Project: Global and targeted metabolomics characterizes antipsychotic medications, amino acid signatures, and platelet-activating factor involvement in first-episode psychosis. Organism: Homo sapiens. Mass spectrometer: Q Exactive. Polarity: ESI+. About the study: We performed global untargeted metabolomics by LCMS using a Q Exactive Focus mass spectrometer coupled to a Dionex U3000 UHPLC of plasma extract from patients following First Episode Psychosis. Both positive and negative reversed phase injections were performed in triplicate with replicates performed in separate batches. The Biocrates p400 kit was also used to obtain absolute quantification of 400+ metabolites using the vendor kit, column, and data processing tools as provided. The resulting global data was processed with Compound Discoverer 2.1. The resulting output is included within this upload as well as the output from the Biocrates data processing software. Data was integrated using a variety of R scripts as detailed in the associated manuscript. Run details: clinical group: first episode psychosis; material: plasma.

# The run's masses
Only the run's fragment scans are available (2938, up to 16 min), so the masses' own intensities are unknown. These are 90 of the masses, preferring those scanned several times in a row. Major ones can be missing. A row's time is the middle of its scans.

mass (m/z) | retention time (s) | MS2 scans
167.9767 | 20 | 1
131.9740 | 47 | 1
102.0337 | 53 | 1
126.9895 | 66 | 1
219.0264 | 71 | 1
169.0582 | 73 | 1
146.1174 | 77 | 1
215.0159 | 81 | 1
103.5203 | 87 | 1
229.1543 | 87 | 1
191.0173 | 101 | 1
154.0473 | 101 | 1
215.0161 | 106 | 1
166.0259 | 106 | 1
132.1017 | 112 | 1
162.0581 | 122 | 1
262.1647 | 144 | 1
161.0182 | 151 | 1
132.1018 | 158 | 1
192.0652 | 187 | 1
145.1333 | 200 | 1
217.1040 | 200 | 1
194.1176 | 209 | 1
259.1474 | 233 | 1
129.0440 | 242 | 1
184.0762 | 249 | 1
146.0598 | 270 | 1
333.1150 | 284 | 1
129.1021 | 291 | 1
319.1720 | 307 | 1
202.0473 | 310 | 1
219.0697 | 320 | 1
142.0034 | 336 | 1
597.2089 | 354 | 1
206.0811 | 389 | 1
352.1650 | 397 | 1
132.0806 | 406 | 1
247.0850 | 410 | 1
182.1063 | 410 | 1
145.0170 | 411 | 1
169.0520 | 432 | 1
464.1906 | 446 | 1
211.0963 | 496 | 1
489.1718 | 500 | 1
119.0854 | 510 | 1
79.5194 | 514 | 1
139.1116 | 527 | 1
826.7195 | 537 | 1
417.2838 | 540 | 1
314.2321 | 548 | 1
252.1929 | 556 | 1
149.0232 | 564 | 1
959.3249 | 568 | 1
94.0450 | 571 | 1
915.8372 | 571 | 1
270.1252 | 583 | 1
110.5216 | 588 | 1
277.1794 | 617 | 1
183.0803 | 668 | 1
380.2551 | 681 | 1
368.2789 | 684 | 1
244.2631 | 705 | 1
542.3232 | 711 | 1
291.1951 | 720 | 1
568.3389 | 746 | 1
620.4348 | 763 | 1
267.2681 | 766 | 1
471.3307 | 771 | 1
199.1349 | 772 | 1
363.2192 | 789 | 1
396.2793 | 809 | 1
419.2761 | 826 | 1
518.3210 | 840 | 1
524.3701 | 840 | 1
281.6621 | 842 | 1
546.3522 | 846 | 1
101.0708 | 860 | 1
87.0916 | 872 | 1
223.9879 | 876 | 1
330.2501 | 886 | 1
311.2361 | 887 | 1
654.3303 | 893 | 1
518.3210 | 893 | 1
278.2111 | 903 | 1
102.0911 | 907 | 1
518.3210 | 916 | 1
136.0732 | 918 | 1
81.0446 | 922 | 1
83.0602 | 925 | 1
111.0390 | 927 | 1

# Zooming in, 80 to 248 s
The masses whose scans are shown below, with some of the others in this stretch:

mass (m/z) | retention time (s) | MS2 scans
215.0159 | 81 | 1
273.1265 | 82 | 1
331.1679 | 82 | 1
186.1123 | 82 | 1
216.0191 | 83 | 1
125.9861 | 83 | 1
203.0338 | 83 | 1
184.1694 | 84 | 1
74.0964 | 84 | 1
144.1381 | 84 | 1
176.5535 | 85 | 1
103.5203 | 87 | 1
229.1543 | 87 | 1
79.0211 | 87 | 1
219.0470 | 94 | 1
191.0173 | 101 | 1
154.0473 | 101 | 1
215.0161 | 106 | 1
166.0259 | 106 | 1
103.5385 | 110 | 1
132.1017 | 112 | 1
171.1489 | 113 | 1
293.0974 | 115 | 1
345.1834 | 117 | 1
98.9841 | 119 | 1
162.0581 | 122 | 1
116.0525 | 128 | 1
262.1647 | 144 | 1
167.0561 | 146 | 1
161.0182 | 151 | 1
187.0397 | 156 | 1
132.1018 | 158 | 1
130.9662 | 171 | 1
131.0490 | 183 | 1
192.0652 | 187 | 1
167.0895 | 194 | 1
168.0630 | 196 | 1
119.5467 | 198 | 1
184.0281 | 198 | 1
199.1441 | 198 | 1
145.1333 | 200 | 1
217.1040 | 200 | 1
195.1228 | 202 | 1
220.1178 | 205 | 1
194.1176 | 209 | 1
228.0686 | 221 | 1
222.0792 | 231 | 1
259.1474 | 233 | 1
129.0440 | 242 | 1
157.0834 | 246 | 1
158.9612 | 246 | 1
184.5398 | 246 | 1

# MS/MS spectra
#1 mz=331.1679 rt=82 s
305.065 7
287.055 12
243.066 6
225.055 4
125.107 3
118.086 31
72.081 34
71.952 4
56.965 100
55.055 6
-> Small ions: 118.086 C5H12NO2+, 72.081 C4H10N+, 55.055 C4H7+.

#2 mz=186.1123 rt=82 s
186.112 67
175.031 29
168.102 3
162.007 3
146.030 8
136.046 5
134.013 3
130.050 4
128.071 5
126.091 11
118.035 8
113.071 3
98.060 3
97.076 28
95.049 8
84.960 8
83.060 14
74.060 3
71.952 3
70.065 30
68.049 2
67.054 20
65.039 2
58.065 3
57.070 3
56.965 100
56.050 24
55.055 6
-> Neutral losses: C2H4O2 to 126.091. Best ion formula, uncertain: C9H16NO3+. This ion alone may not settle the call. Much of the strong signal is not assigned to this ion.

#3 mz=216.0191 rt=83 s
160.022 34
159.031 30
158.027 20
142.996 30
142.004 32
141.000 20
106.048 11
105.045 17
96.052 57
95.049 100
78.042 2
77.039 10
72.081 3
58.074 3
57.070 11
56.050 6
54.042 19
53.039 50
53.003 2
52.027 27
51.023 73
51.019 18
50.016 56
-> Small ions: 77.039 C6H5+, 56.050 C3H6N+, 53.039 C4H5+, 51.023 C4H3+.

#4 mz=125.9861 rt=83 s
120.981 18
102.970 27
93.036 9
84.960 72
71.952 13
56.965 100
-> Reads as inorganic or metal-containing ion. Estimated probability 0.80.

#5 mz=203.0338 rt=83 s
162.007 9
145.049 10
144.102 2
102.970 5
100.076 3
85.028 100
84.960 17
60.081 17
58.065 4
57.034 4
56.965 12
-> Likely calcium adduct ion: CaC5H11N2O4+. A better scan would help confirm this. Estimated probability 0.90.

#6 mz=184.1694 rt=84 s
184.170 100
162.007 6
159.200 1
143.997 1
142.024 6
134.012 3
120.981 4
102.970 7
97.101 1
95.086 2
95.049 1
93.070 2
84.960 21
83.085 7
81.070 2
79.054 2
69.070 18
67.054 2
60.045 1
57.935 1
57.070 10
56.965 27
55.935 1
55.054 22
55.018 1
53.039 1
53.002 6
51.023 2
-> Fragments: 69.070 C5H9+, 57.070 C4H9+, 55.054 C4H7+. Best ion formula, uncertain: C11H22NO+.

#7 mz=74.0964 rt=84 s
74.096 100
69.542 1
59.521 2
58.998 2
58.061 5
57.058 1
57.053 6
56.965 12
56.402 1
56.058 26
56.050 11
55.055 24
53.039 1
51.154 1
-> Best ion formula, uncertain: C4H12N+.

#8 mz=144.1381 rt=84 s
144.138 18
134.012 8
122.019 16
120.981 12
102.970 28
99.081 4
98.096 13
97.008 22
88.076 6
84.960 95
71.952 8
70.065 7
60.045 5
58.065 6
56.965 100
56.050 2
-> Neutral losses: C2H6O to 98.096. Best ion formula, uncertain: C8H18NO+. This spectrum alone may not be enough to confirm it. Much of the strong signal is not assigned to this ion.

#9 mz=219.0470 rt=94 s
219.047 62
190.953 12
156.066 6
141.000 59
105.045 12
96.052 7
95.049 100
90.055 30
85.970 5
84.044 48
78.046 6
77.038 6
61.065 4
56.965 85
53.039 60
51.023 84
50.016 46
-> C12H10O2S, seen as [M+H]+; assigned to Diphenylsulfone, O=S(=O)(c1ccccc1)c1ccccc1. Estimated probability 0.93. Likely class: Benzene and substituted derivatives.
Structure candidates for C12H10O2S [M+H]+, most likely first: Diphenylsulfone, O=S(=O)(c1ccccc1)c1ccccc1: 93% | other: 7%

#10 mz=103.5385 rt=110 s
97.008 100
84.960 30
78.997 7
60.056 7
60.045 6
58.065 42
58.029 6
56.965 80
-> Not annotated.

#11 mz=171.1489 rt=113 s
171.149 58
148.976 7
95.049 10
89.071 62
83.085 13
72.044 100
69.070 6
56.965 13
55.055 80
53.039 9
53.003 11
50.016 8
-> Fragments: 72.044 C3H6NO+, 55.055 C4H7+. Ion C9H19N2O+, likely [M+H]+ of C9H18N2O; structure open. Estimated probability 0.98. Likely class: Organic carbonic acids and derivatives.
Structure candidates for C9H18N2O [M+H]+, most likely first: 3-Cyclohexyl-1,1-dimethylurea, CN(C)C(=O)NC1CCCCC1: 40% | other: 60%

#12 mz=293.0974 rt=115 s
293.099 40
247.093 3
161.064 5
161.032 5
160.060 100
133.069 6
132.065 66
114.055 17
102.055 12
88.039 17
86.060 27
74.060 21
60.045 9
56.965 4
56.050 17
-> Neutral formula C10H16N2O8 ([M+H]+); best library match EDTA, SMILES O=C(O)CN(CCN(CC(=O)O)CC(=O)O)CC(=O)O. Belongs to Organic acids and derivatives > Carboxylic acids and derivatives.

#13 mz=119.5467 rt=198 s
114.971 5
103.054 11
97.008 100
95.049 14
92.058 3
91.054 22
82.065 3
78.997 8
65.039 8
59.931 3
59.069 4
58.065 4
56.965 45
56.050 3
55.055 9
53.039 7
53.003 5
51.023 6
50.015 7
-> Not annotated.

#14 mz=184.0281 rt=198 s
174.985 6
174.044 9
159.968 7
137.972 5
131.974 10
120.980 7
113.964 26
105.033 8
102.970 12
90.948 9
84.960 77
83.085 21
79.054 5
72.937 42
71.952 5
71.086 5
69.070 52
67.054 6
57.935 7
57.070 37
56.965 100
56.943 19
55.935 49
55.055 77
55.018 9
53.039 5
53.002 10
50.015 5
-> Small ions: 79.054 C6H7+, 67.054 C5H7+, 55.055 C4H7+, 55.018 C3H3O+, 53.039 C4H5+.

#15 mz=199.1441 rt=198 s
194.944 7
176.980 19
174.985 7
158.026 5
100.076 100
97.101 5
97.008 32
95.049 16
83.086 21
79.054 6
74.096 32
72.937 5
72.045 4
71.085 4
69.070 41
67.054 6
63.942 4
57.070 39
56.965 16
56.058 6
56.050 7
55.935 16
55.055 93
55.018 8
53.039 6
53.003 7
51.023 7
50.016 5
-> Peaks explained: 100.076 C5H10NO+, 83.086 C6H11+, 74.096 C4H12N+, 69.070 C5H9+, 57.070 C4H9+, 55.055 C4H7+. Best ion formula, uncertain: C10H19N2O2+. Estimated probability 0.80.

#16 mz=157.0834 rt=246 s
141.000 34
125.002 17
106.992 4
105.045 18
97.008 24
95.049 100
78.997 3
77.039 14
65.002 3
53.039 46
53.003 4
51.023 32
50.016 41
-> Best ion formula, uncertain: C6H14NaO3+. This spectrum alone may not be enough to confirm it.

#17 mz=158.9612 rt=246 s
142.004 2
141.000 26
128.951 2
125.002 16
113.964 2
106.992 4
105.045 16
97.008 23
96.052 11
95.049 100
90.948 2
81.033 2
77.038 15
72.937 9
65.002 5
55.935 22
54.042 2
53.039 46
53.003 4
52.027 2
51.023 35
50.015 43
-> Likely iron adduct ion: FeC3H5NO3+. A better scan would help confirm this. Estimated probability 0.95.

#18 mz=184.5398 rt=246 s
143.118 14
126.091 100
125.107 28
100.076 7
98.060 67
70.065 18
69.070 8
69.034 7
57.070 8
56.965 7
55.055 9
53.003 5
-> Not annotated.

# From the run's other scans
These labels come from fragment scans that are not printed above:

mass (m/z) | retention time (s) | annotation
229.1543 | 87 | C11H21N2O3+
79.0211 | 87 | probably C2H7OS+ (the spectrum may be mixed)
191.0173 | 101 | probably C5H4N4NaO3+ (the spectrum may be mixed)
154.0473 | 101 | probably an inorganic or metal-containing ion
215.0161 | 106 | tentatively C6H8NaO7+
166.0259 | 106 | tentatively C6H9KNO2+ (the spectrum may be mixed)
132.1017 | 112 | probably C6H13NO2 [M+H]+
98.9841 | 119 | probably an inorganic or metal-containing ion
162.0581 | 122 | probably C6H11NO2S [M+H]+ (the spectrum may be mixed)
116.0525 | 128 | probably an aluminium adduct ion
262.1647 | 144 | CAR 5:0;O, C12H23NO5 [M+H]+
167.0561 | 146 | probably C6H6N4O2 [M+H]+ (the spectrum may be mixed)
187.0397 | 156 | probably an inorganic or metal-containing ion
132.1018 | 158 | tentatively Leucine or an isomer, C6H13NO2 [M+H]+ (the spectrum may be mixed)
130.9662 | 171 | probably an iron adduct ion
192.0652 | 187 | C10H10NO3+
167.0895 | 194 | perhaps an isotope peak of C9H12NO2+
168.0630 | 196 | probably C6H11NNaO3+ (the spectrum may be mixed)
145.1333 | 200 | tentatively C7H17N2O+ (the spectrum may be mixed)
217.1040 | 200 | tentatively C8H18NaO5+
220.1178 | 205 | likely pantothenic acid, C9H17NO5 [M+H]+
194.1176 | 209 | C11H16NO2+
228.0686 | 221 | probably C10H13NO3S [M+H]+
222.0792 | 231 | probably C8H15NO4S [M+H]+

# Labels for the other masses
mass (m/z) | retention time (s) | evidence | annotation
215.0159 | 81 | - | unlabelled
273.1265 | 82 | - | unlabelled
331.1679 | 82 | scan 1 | unlabelled
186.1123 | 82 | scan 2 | tentatively C9H16NO3+ (the spectrum may be mixed)
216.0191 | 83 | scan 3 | unlabelled
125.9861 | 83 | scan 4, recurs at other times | probably an inorganic or metal-containing ion (perhaps background, or a peak's tail)
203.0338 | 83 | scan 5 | probably a calcium adduct ion
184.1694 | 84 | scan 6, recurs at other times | tentatively C11H22NO+ (perhaps background, or a peak's tail)
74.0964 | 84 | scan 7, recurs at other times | tentatively C4H12N+ (perhaps background, or a peak's tail)
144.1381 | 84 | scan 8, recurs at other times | tentatively C8H18NO+ (the spectrum may be mixed) (perhaps background, or a peak's tail)
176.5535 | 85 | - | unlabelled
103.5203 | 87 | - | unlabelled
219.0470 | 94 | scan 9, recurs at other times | Diphenylsulfone, C12H10O2S [M+H]+, usually a lab contaminant (perhaps background, or a peak's tail)
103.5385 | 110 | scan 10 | unlabelled
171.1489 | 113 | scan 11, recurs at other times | probably C9H18N2O [M+H]+ (perhaps background, or a peak's tail)
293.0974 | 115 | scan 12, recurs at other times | putatively EDTA, C10H16N2O8 [M+H]+, usually a lab contaminant (perhaps background, or a peak's tail)
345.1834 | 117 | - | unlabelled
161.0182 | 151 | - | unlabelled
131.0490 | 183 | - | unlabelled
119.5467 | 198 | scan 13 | unlabelled
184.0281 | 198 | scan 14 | unlabelled
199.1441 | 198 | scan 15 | tentatively C10H19N2O2+
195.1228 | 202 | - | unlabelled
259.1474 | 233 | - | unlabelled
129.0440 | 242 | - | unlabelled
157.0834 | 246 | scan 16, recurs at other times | tentatively C6H14NaO3+ (perhaps background, or a peak's tail)
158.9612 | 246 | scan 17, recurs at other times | probably an iron adduct ion (perhaps background, or a peak's tail)
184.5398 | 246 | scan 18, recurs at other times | unlabelled (perhaps background, or a peak's tail)